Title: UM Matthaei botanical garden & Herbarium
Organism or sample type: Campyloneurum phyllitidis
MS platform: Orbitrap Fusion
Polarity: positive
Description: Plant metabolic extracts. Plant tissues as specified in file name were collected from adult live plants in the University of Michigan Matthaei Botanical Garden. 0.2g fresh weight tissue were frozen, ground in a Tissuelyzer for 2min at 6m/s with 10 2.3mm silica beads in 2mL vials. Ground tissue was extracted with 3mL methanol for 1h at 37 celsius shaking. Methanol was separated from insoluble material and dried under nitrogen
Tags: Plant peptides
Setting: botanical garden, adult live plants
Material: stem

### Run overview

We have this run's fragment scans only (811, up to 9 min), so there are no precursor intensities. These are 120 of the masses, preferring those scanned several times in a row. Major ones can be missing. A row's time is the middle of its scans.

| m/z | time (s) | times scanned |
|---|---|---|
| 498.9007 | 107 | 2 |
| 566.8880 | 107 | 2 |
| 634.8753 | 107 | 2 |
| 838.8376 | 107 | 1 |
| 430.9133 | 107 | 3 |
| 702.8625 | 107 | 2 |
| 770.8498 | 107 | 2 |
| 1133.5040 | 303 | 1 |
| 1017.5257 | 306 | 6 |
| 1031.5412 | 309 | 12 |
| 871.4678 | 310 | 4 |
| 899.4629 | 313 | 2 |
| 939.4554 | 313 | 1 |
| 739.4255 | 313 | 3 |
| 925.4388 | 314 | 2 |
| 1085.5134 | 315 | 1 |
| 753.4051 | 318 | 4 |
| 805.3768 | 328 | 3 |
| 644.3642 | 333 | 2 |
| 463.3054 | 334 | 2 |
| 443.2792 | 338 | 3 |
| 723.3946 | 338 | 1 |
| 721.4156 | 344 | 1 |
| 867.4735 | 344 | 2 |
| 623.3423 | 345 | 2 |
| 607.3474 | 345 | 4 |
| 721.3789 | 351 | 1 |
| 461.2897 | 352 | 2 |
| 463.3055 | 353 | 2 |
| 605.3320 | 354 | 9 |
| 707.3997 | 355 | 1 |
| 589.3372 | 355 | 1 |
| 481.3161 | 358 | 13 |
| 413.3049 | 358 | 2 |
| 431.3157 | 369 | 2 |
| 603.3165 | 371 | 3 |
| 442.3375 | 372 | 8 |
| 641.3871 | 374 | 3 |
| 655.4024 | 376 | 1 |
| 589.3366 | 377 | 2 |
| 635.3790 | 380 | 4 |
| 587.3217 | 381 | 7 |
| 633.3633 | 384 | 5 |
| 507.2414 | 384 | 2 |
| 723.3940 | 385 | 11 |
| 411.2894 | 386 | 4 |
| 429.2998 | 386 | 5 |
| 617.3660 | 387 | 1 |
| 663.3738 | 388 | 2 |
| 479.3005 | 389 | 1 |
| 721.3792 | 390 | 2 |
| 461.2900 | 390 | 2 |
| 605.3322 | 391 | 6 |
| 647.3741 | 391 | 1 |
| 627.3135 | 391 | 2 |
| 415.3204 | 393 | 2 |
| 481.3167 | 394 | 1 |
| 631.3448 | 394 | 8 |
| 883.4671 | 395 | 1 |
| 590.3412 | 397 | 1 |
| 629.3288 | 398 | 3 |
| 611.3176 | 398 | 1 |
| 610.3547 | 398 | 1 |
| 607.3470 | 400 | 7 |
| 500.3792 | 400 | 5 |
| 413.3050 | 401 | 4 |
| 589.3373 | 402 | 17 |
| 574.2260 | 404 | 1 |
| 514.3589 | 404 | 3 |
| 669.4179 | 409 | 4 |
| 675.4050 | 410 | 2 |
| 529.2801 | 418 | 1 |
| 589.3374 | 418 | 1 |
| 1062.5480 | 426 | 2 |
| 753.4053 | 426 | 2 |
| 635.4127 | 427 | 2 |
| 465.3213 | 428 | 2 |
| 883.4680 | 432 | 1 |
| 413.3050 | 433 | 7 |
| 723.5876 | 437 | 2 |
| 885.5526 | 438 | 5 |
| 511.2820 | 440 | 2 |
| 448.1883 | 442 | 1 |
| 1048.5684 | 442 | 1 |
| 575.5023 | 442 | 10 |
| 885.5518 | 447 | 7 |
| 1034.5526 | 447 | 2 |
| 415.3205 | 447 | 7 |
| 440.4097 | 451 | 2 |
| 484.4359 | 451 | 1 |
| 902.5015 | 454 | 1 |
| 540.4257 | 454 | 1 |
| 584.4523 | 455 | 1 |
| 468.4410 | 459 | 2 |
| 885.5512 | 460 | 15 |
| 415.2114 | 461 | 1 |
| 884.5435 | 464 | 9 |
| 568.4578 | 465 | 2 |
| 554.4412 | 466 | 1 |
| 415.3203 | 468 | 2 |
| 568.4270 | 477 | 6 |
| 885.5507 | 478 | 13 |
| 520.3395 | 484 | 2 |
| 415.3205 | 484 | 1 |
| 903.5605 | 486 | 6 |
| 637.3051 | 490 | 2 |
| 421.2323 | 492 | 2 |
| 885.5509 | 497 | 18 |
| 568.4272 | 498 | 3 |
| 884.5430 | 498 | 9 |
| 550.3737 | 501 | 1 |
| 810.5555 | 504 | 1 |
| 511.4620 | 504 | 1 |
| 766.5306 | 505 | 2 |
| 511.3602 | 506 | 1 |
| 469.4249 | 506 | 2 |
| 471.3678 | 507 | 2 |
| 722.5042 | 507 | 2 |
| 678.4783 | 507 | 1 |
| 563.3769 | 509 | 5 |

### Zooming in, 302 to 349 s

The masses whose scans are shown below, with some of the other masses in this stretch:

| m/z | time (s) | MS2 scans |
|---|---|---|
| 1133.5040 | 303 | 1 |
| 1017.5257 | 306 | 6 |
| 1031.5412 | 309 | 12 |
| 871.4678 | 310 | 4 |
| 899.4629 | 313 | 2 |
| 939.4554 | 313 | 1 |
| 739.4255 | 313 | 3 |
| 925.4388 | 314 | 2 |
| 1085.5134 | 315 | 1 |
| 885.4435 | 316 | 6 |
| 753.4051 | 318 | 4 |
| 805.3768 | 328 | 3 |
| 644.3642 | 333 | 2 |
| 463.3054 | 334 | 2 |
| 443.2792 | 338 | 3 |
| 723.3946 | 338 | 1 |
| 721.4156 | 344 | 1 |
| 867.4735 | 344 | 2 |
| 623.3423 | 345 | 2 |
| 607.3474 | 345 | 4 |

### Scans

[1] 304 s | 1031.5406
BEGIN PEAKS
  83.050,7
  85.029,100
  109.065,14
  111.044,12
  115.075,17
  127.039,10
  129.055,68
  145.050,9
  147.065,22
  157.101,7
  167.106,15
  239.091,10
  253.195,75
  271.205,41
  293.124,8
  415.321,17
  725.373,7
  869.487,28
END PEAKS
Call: Ion formula C51H83O21+; adduct and structure open.
Annotated peaks: m/z 83.050 C5H7O+; m/z 85.029 C4H5O2+; m/z 109.065 C7H9O+; m/z 111.044 C6H7O2+; m/z 115.075 C6H11O2+; m/z 127.039 C6H7O3+; m/z 129.055 C6H9O3+; m/z 145.050 C6H9O4+; m/z 147.065 C6H11O4+; m/z 157.101 C12H13+; m/z 167.106 C10H15O2+; m/z 239.091 C12H15O5+; m/z 253.195 C19H25+; m/z 271.205 C19H27O+; m/z 293.124 C12H21O8+; m/z 415.321 C27H43O3+; m/z 725.373 C37H57O14+; m/z 869.487 C45H73O16+
Structure candidates, most likely first: Protodioscin, CC(CCC1(O)OC2CC3C4CC=C5CC(OC6OC(CO)C(OC7OC(C)C(O)C(O)C7O)C(O)C6OC6OC(C)C(O)C(O)C6O)CCC5(C)C4CCC3(C)C2C1C)COC1OC(CO)C(O)C(O)C1O as [M+H-H2O]+: 29%; Pseudoprotodioscin, CC1=C(CCC(C)COC2OC(CO)C(O)C(O)C2O)OC2CC3C4CC=C5CC(OC6OC(CO)C(OC7OC(C)C(O)C(O)C7O)C(O)C6OC6OC(C)C(O)C(O)C6O)CCC5(C)C4CCC3(C)C12 as [M+H]+: 6%; CC(CCC1(O)OC2CC3C4CC=C5CC(OC6OC(CO)C(O)C(OC7OC(C)C(O)C(O)C7O)C6OC6OC(C)C(O)C(O)C6O)CCC5(C)C4CCC3(C)C2C1C)COC1OC(CO)C(O)C(O)C1O as [M+H-H2O]+: 4%; not listed: 61%

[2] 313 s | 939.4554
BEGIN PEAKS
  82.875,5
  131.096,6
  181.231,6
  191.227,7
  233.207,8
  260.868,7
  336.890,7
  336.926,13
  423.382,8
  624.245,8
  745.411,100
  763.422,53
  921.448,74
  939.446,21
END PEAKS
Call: Tentative composition C45H72NaO19+. Likely class: Steroids and steroid derivatives.
Annotated peaks: m/z 745.411 C39H62NaO12+; m/z 763.422 C39H64NaO13+; m/z 921.448 C45H70NaO18+ loss of H2O; m/z 939.446 precursor

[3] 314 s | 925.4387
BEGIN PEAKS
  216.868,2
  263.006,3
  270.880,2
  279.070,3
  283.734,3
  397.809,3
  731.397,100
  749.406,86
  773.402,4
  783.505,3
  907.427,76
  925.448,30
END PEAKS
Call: Tentative composition C44H70NaO19+.
Annotated peaks: m/z 749.406 C38H62NaO13+; m/z 907.427 C44H68NaO18+ loss of H2O; m/z 925.448 precursor

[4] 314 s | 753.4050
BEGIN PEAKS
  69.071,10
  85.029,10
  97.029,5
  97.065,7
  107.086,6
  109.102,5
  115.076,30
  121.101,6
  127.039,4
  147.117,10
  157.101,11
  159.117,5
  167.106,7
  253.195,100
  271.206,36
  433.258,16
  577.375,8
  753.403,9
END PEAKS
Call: C39H61O14+; most likely C39H60O14 as [M+H]+. No structure assigned. Likely class: Steroids and steroid derivatives.
Annotated peaks: m/z 69.071 C5H9+; m/z 85.029 C4H5O2+; m/z 97.029 C5H5O2+; m/z 97.065 C6H9O+; m/z 107.086 C8H11+; m/z 109.102 C8H13+; m/z 115.076 C6H11O2+; m/z 121.101 C9H13+; m/z 127.039 C6H7O3+; m/z 147.117 C11H15+; m/z 157.101 C12H13+; m/z 159.117 C12H15+; m/z 167.106 C10H15O2+; m/z 253.195 C19H25+; m/z 271.206 C19H27O+; m/z 433.258 C25H37O6+; m/z 577.375 C33H53O8+; m/z 753.403 precursor

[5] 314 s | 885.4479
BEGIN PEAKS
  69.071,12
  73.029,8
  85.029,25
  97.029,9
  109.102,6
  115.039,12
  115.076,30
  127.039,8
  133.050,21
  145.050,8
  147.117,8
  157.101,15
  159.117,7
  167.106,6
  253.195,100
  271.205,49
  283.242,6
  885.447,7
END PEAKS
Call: Low-mass fragments fit 159.117 C12H15+, 157.101 C12H13+, 147.117 C11H15+, 127.039 C6H7O3+, 115.076 C6H11O2+, 115.039 C5H7O3+, 109.102 C8H13+, 97.029 C5H5O2+, 85.029 C4H5O2+, 73.029 C3H5O2+, 69.071 C5H9+.

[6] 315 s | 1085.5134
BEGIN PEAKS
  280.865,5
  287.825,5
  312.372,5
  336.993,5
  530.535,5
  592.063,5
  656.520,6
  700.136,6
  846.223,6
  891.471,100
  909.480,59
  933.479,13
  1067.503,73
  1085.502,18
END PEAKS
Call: Tentative composition C51H82NaO23+.
Annotated peaks: m/z 909.480 C45H74NaO17+; m/z 933.479 C47H74NaO17+; m/z 1067.503 C51H80NaO22+ loss of H2O

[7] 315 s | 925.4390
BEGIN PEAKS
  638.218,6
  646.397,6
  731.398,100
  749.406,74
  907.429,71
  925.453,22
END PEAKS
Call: Tentative composition C44H70NaO19+.
Annotated peaks: m/z 749.406 C38H62NaO13+; m/z 907.429 C44H68NaO18+ loss of H2O

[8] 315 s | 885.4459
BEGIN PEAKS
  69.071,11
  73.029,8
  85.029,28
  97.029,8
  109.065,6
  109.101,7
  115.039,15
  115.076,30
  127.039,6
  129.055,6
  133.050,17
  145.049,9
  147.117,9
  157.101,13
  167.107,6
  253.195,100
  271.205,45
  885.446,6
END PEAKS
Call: Low-mass fragments fit 157.101 C12H13+, 147.117 C11H15+, 129.055 C6H9O3+, 115.076 C6H11O2+, 115.039 C5H7O3+, 109.101 C8H13+, 109.065 C7H9O+, 97.029 C5H5O2+, 85.029 C4H5O2+, 73.029 C3H5O2+, 69.071 C5H9+.

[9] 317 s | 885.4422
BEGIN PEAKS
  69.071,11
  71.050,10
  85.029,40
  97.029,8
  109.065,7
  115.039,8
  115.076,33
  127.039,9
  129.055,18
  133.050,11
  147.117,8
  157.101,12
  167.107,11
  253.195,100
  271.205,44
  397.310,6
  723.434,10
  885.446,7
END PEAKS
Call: Low-mass fragments fit 157.101 C12H13+, 147.117 C11H15+, 129.055 C6H9O3+, 115.076 C6H11O2+, 115.039 C5H7O3+, 109.065 C7H9O+, 97.029 C5H5O2+, 85.029 C4H5O2+, 71.050 C4H7O+, 69.071 C5H9+.

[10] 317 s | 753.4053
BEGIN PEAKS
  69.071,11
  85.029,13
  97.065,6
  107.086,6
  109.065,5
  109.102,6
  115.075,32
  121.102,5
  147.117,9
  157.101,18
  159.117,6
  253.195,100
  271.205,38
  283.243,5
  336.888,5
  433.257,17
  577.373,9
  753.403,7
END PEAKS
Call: C39H61O14+; most likely C39H60O14 as [M+H]+. No structure assigned. Likely class: Steroids and steroid derivatives.
Annotated peaks: m/z 69.071 C5H9+; m/z 85.029 C4H5O2+; m/z 97.065 C6H9O+; m/z 107.086 C8H11+; m/z 109.065 C7H9O+; m/z 109.102 C8H13+; m/z 115.075 C6H11O2+; m/z 121.102 C9H13+; m/z 147.117 C11H15+; m/z 157.101 C12H13+; m/z 159.117 C12H15+; m/z 253.195 C19H25+; m/z 271.205 C19H27O+; m/z 283.243 C21H31+; m/z 433.257 C25H37O6+; m/z 577.373 C33H53O8+; m/z 753.403 precursor

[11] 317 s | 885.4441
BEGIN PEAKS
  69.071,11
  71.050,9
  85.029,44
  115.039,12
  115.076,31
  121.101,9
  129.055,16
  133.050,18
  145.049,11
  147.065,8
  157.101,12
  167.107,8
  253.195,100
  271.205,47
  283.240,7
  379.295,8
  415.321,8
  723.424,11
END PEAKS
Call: Low-mass fragments fit 157.101 C12H13+, 129.055 C6H9O3+, 121.101 C9H13+, 115.076 C6H11O2+, 115.039 C5H7O3+, 85.029 C4H5O2+, 71.050 C4H7O+, 69.071 C5H9+.

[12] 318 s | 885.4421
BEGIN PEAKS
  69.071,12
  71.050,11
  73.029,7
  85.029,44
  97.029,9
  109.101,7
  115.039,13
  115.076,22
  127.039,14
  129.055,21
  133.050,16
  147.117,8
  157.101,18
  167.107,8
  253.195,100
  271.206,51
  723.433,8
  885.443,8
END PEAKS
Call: Low-mass fragments fit 157.101 C12H13+, 147.117 C11H15+, 129.055 C6H9O3+, 127.039 C6H7O3+, 115.076 C6H11O2+, 115.039 C5H7O3+, 109.101 C8H13+, 97.029 C5H5O2+, 85.029 C4H5O2+, 73.029 C3H5O2+, 71.050 C4H7O+, 69.071 C5H9+.

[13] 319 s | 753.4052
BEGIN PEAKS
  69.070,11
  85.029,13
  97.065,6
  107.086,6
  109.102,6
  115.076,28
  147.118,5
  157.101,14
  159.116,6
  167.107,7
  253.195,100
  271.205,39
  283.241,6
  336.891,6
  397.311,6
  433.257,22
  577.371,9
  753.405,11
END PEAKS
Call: C39H61O14+; most likely C39H60O14 as [M+H]+. No structure assigned. Likely class: Steroids and steroid derivatives.
Annotated peaks: m/z 69.070 C5H9+; m/z 85.029 C4H5O2+; m/z 97.065 C6H9O+; m/z 107.086 C8H11+; m/z 109.102 C8H13+; m/z 115.076 C6H11O2+; m/z 147.118 C11H15+; m/z 157.101 C12H13+; m/z 159.116 C12H15+; m/z 167.107 C10H15O2+; m/z 253.195 C19H25+; m/z 271.205 C19H27O+; m/z 283.241 C21H31+; m/z 397.311 C27H41O2+; m/z 433.257 C25H37O6+; m/z 753.405 precursor

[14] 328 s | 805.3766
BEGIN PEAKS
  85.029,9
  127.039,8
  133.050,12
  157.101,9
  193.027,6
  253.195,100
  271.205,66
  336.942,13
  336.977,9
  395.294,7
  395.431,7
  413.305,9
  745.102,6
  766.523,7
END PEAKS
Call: Tentative composition C38H62O16P+.
Annotated peaks: m/z 85.029 C4H5O2+; m/z 127.039 C6H7O3+; m/z 133.050 C5H9O4+; m/z 157.101 C12H13+; m/z 193.027 C6H10O5P+; m/z 253.195 C19H25+; m/z 271.205 C19H27O+

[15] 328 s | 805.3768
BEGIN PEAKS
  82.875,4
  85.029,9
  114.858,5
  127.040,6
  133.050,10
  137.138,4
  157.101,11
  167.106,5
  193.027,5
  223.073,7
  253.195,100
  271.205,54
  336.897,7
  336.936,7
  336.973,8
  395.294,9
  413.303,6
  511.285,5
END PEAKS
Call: Tentative composition C38H62O16P+.
Annotated peaks: m/z 85.029 C4H5O2+; m/z 127.040 C6H7O3+; m/z 133.050 C5H9O4+; m/z 157.101 C12H13+; m/z 167.106 C10H15O2+; m/z 193.027 C6H10O5P+; m/z 223.073 C8H16O5P+; m/z 253.195 C19H25+; m/z 271.205 C19H27O+; m/z 413.303 C20H46O6P+; m/z 511.285 C27H44O7P+

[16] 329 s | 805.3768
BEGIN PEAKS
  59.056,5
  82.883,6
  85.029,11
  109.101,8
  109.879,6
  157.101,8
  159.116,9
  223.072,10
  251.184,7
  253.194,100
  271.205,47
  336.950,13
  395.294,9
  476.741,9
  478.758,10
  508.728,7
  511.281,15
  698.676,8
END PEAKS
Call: Tentative composition C38H62O16P+.
Annotated peaks: m/z 85.029 C4H5O2+; m/z 109.101 C8H13+; m/z 157.101 C12H13+; m/z 159.116 C12H15+; m/z 223.072 C8H16O5P+; m/z 253.194 C19H25+; m/z 271.205 C19H27O+; m/z 511.281 C27H44O7P+

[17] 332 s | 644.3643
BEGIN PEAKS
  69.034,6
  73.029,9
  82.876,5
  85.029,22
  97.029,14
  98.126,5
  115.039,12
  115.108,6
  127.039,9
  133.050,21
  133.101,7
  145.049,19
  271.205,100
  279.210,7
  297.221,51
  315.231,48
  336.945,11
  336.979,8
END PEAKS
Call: C32H54NO12+; most likely C32H50O12 as [M+NH4]+. No structure assigned. Likely class: Steroids and steroid derivatives.
Annotated peaks: m/z 69.034 C4H5O+; m/z 73.029 C3H5O2+; m/z 85.029 C4H5O2+; m/z 97.029 C5H5O2+; m/z 115.039 C5H7O3+; m/z 127.039 C6H7O3+; m/z 133.050 C5H9O4+; m/z 133.101 C10H13+; m/z 145.049 C6H9O4+; m/z 271.205 C19H27O+; m/z 279.210 C21H27+; m/z 297.221 C21H29O+; m/z 315.231 C21H31O2+

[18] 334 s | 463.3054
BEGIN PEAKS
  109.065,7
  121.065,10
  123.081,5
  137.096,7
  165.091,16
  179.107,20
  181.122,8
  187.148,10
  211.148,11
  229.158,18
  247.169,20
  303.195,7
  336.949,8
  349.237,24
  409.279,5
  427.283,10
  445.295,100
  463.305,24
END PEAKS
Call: Ion formula C27H43O6+; adduct and structure open.
Annotated peaks: m/z 109.065 C7H9O+; m/z 121.065 C8H9O+; m/z 123.081 C8H11O+; m/z 137.096 C9H13O+; m/z 165.091 C10H13O2+; m/z 179.107 C11H15O2+; m/z 181.122 C11H17O2+; m/z 187.148 C14H19+; m/z 211.148 C16H19+; m/z 229.158 C16H21O+; m/z 247.169 C16H23O2+; m/z 303.195 C19H27O3+; m/z 349.237 C21H33O4+; m/z 427.283 C27H39O4+ loss of 2 H2O; m/z 445.295 C27H41O5+ loss of H2O; m/z 463.305 precursor

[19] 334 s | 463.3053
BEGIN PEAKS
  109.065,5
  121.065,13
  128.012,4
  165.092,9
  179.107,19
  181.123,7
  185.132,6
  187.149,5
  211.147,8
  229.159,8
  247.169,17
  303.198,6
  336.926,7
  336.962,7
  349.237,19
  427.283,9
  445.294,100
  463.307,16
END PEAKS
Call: Ion formula C27H43O6+; adduct and structure open.
Annotated peaks: m/z 109.065 C7H9O+; m/z 121.065 C8H9O+; m/z 165.092 C10H13O2+; m/z 179.107 C11H15O2+; m/z 181.123 C11H17O2+; m/z 185.132 C14H17+; m/z 187.149 C14H19+; m/z 211.147 C16H19+; m/z 229.159 C16H21O+; m/z 247.169 C16H23O2+; m/z 349.237 C21H33O4+; m/z 427.283 C27H39O4+ loss of 2 H2O; m/z 445.294 C27H41O5+ loss of H2O; m/z 463.307 precursor

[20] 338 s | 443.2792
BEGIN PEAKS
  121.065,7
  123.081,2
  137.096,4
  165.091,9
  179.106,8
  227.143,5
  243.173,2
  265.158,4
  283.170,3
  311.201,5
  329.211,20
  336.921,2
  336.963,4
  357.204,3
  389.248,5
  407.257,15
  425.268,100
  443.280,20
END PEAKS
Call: Ion formula C27H39O5+; adduct and structure open.
Annotated peaks: m/z 121.065 C8H9O+; m/z 165.091 C10H13O2+; m/z 179.106 C11H15O2+; m/z 227.143 C16H19O+; m/z 311.201 C21H27O2+; m/z 329.211 C21H29O3+; m/z 389.248 C27H33O2+ loss of 3 H2O; m/z 407.257 C27H35O3+ loss of 2 H2O; m/z 425.268 C27H37O4+ loss of H2O; m/z 443.280 precursor

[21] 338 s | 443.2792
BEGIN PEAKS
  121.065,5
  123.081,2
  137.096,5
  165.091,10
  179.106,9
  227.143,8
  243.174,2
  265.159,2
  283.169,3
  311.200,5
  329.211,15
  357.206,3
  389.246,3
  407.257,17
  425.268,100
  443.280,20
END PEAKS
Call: Ion formula C27H39O5+; adduct and structure open.
Annotated peaks: m/z 121.065 C8H9O+; m/z 137.096 C9H13O+; m/z 165.091 C10H13O2+; m/z 179.106 C11H15O2+; m/z 227.143 C16H19O+; m/z 311.200 C21H27O2+; m/z 329.211 C21H29O3+; m/z 407.257 C27H35O3+ loss of 2 H2O; m/z 425.268 C27H37O4+ loss of H2O; m/z 443.280 precursor

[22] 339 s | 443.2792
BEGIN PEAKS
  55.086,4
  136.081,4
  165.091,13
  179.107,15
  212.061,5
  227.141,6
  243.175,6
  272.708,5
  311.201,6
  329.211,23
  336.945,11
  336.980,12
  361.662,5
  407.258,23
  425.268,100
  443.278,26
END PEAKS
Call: Ion formula C27H39O5+; adduct and structure open. This scan alone may not settle the call.
Annotated peaks: m/z 165.091 C10H13O2+; m/z 179.107 C11H15O2+; m/z 243.175 C17H23O+; m/z 311.201 C21H27O2+; m/z 329.211 C21H29O3+; m/z 407.258 C27H35O3+ loss of 2 H2O; m/z 425.268 C27H37O4+ loss of H2O; m/z 443.278 precursor

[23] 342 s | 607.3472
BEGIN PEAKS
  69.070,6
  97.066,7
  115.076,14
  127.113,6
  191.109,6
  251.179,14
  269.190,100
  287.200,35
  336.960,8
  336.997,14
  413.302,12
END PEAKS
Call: C33H51O10+; most likely C33H50O10 as [M+H]+. No structure assigned. Likely class: Steroids and steroid derivatives.
Annotated peaks: m/z 69.070 C5H9+; m/z 97.066 C6H9O+; m/z 115.076 C6H11O2+; m/z 127.113 C8H15O+; m/z 251.179 C19H23+; m/z 269.190 C19H25O+; m/z 287.200 C19H27O2+

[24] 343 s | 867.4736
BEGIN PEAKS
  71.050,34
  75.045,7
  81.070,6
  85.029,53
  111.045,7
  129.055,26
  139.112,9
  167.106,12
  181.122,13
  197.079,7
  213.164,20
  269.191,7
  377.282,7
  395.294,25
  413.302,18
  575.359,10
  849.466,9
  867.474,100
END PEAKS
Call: Ion formula C45H71O16+; adduct and structure open. Likely class: Steroids and steroid derivatives.
Annotated peaks: m/z 71.050 C4H7O+; m/z 75.045 C3H7O2+; m/z 81.070 C6H9+; m/z 85.029 C4H5O2+; m/z 111.045 C6H7O2+; m/z 129.055 C6H9O3+; m/z 139.112 C9H15O+; m/z 167.106 C10H15O2+; m/z 181.122 C11H17O2+; m/z 213.164 C16H21+; m/z 269.191 C19H25O+; m/z 395.294 C27H39O2+; m/z 575.359 C33H51O8+; m/z 849.466 C45H69O15+ loss of H2O; m/z 867.474 precursor

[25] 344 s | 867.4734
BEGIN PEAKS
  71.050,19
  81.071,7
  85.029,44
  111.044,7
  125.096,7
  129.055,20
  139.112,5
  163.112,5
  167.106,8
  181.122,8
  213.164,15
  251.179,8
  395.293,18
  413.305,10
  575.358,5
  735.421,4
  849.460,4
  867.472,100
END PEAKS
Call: Ion formula C45H71O16+; adduct and structure open.
Annotated peaks: m/z 71.050 C4H7O+; m/z 81.071 C6H9+; m/z 85.029 C4H5O2+; m/z 111.044 C6H7O2+; m/z 125.096 C8H13O+; m/z 129.055 C6H9O3+; m/z 139.112 C9H15O+; m/z 163.112 C11H15O+; m/z 167.106 C10H15O2+; m/z 181.122 C11H17O2+; m/z 213.164 C16H21+; m/z 251.179 C19H23+; m/z 395.293 C27H39O2+; m/z 413.305 C27H41O3+; m/z 575.358 C33H51O8+; m/z 735.421 C36H63O15+; m/z 849.460 C45H69O15+ loss of H2O; m/z 867.472 precursor

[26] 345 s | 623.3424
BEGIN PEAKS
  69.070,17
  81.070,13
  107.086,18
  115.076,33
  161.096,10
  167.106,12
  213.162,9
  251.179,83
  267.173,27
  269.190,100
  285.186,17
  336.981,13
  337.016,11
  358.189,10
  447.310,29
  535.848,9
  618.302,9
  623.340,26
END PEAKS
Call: C33H51O11+; most likely C33H50O11 as [M+H]+. No structure assigned. Likely class: Steroids and steroid derivatives.
Annotated peaks: m/z 69.070 C5H9+; m/z 81.070 C6H9+; m/z 107.086 C8H11+; m/z 115.076 C6H11O2+; m/z 161.096 C11H13O+; m/z 167.106 C10H15O2+; m/z 251.179 C19H23+; m/z 267.173 C19H23O+; m/z 269.190 C19H25O+; m/z 285.186 C19H25O2+; m/z 447.310 C27H43O5+; m/z 623.340 precursor
Structure candidates for C33H50O11 [M+H]+, most likely first: CC1CCC2(OC1)OC1CC3C4CC=C5CC(OC(=O)C(O)C(O)C(O)C(O)C(=O)O)C(O)CC5(C)C4CCC3(C)C1C2C: 24%; CC1CCC2(OC1)OC1CC3C4CC=C5CC(O)CC(OC(=O)C(O)C(O)C(O)C(O)C(=O)O)C5(C)C4CCC3(C)C1C2C: 5%; not listed: 71%

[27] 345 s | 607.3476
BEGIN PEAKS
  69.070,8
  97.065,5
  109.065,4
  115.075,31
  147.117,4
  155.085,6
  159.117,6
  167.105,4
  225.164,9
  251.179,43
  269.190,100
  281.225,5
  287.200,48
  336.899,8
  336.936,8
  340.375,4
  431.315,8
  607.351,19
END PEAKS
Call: C33H51O10+; most likely C33H50O10 as [M+H]+. No structure assigned. Likely class: Steroids and steroid derivatives.
Annotated peaks: m/z 69.070 C5H9+; m/z 97.065 C6H9O+; m/z 109.065 C7H9O+; m/z 115.075 C6H11O2+; m/z 147.117 C11H15+; m/z 155.085 C12H11+; m/z 159.117 C12H15+; m/z 225.164 C17H21+; m/z 251.179 C19H23+; m/z 269.190 C19H25O+; m/z 281.225 C21H29+; m/z 287.200 C19H27O2+; m/z 431.315 C27H43O4+; m/z 607.351 precursor

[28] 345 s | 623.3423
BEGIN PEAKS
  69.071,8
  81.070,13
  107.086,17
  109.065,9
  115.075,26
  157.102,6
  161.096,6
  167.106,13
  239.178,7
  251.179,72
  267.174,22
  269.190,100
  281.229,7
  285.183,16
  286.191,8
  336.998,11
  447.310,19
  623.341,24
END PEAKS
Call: C33H51O11+; most likely C33H50O11 as [M+H]+. No structure assigned.
Annotated peaks: m/z 69.071 C5H9+; m/z 81.070 C6H9+; m/z 107.086 C8H11+; m/z 109.065 C7H9O+; m/z 115.075 C6H11O2+; m/z 157.102 C12H13+; m/z 161.096 C11H13O+; m/z 167.106 C10H15O2+; m/z 239.178 C18H23+; m/z 251.179 C19H23+; m/z 267.174 C19H23O+; m/z 269.190 C19H25O+; m/z 447.310 C27H43O5+; m/z 623.341 precursor
Structure candidates for C33H50O11 [M+H]+, most likely first: CC1CCC2(OC1)OC1CC3C4CC=C5CC(OC(=O)C(O)C(O)C(O)C(O)C(=O)O)C(O)CC5(C)C4CCC3(C)C1C2C: 24%; CC1CCC2(OC1)OC1CC3C4CC=C5CC(O)CC(OC(=O)C(O)C(O)C(O)C(O)C(=O)O)C5(C)C4CCC3(C)C1C2C: 5%; not listed: 71%

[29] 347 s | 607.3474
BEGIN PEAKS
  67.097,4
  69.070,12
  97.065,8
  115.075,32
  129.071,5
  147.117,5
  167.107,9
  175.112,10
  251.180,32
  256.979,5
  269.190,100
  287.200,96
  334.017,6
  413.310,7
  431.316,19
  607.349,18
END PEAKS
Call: C33H51O10+; most likely C33H50O10 as [M+H]+. No structure assigned. Likely class: Steroids and steroid derivatives.
Annotated peaks: m/z 69.070 C5H9+; m/z 97.065 C6H9O+; m/z 115.075 C6H11O2+; m/z 147.117 C11H15+; m/z 167.107 C10H15O2+; m/z 175.112 C12H15O+; m/z 251.180 C19H23+; m/z 269.190 C19H25O+; m/z 287.200 C19H27O2+; m/z 431.316 C27H43O4+; m/z 607.349 precursor

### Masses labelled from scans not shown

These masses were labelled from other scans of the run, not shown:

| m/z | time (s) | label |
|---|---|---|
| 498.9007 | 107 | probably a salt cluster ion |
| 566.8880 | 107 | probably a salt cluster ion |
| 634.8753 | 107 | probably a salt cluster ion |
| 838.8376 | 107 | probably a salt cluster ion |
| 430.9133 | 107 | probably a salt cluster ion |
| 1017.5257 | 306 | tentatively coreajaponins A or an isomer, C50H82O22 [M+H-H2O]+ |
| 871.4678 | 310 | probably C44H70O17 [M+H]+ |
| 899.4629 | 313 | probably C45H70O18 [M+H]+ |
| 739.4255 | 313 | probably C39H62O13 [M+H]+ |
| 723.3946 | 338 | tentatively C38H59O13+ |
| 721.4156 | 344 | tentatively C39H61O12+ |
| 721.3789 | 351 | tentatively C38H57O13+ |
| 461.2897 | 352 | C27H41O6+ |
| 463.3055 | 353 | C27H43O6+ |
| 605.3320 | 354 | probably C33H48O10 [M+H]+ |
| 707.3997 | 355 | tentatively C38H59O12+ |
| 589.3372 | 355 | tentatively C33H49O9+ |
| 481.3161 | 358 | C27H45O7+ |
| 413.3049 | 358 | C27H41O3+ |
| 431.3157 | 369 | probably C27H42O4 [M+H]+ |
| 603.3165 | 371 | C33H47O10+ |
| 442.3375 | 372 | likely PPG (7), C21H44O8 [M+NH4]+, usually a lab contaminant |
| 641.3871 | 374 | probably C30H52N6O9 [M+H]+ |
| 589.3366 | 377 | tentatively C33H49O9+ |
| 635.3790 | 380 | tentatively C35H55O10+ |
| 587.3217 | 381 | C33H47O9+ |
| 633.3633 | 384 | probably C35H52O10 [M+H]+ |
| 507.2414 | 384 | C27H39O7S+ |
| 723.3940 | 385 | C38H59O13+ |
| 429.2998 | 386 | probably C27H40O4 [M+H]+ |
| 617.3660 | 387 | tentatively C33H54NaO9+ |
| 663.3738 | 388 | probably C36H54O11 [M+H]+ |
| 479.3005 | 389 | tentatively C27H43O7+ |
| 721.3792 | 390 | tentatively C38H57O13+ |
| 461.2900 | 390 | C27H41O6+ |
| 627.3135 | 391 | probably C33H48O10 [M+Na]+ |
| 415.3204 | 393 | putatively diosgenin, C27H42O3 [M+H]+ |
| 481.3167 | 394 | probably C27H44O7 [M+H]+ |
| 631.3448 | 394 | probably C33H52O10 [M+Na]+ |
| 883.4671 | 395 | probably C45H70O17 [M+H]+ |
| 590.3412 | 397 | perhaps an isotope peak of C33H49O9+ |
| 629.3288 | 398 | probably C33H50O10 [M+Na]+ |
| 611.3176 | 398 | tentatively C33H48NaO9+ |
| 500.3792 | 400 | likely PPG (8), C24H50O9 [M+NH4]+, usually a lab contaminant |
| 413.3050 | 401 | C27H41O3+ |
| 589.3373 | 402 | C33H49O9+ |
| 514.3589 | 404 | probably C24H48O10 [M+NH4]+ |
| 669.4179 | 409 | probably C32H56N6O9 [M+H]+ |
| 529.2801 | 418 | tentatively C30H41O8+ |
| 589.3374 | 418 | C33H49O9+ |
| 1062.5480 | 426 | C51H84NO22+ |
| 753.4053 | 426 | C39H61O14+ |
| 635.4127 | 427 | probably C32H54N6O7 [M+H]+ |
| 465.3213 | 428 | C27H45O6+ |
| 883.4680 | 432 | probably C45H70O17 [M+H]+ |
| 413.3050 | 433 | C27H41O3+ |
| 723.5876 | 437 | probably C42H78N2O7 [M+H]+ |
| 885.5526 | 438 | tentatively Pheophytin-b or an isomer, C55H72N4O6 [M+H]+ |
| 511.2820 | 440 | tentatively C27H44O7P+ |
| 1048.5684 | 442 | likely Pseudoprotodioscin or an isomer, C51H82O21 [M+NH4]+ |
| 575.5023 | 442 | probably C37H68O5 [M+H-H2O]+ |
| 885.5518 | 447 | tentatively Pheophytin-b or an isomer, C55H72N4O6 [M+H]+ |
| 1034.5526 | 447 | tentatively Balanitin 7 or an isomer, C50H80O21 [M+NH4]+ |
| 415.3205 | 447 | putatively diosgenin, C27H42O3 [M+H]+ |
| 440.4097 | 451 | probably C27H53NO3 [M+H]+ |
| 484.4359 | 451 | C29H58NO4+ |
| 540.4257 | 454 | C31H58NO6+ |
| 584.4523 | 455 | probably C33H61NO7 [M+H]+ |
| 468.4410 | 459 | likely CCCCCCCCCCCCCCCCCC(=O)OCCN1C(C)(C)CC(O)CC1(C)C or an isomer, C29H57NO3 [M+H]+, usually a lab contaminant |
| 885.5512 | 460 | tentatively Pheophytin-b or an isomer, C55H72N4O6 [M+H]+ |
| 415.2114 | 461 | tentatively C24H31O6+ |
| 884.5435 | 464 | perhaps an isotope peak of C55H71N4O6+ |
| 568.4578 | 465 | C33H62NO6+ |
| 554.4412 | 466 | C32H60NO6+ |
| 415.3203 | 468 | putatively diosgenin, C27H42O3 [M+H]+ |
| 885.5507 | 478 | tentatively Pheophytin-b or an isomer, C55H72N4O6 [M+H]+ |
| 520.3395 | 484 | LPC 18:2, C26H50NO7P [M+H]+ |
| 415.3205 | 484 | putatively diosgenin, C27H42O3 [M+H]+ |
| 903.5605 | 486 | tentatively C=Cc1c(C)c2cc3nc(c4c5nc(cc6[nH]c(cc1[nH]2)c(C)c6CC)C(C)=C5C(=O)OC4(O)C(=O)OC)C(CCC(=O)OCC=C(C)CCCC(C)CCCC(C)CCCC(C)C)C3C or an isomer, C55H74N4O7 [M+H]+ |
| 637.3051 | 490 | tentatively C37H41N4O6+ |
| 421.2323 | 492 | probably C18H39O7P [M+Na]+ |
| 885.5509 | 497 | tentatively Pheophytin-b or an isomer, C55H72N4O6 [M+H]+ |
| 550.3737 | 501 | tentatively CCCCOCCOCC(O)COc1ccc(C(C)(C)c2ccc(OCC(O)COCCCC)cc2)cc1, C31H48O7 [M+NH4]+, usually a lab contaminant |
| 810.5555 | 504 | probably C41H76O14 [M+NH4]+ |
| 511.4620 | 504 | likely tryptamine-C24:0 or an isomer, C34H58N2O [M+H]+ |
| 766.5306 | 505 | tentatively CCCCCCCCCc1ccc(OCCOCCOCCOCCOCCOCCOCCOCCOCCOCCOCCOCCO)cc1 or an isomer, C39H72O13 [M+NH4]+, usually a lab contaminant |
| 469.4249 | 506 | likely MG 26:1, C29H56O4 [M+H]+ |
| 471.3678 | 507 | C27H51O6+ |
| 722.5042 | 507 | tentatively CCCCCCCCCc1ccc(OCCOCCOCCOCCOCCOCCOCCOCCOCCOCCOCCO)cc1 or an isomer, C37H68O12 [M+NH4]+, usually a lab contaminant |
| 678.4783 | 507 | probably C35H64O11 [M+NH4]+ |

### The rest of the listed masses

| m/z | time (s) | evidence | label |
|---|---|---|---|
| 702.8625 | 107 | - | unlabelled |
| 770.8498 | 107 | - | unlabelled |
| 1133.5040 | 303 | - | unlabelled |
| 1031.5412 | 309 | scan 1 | C51H83O21+ |
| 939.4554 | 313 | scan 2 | tentatively C45H72NaO19+ |
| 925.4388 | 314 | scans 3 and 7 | tentatively C44H70NaO19+ |
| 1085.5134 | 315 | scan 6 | tentatively C51H82NaO23+ |
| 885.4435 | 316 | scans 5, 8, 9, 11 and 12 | unlabelled |
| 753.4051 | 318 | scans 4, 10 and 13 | probably C39H60O14 [M+H]+ |
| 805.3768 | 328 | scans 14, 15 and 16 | tentatively C38H62O16P+ |
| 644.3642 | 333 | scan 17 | probably C32H50O12 [M+NH4]+ |
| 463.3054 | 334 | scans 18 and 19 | C27H43O6+ |
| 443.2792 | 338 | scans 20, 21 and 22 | C27H39O5+ |
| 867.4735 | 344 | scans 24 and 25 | C45H71O16+ |
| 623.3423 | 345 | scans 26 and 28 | probably C33H50O11 [M+H]+ |
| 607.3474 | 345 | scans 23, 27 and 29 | probably C33H50O10 [M+H]+ |
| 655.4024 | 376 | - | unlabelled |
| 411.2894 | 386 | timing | probably [M+H-H2O]+ of the molecule that gives 429.2998 (C27H40O4) |
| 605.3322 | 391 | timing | probably [M+H]+ of the molecule that gives 627.3135 (C33H48O10) |
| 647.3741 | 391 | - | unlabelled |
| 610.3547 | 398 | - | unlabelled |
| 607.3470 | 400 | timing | probably [M+H]+ of the molecule that gives 629.3288 (C33H50O10) |
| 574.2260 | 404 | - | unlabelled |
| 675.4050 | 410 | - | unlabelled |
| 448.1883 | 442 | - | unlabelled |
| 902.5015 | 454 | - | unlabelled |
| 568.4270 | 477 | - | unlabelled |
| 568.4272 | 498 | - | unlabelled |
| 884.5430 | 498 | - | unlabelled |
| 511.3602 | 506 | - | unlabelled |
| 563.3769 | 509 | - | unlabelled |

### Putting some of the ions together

- At 386 s, 2 masses probably come from one molecule, C27H40O4: 429.2998 [M+H]+ and 411.2894 [M+H-H2O]+.
- At 391 s, 2 masses probably come from one molecule, C33H48O10: 627.3135 [M+Na]+ and 605.3322 [M+H]+.
- At 398 s, 2 masses probably come from one molecule, C33H50O10: 629.3288 [M+Na]+ and 607.3470 [M+H]+.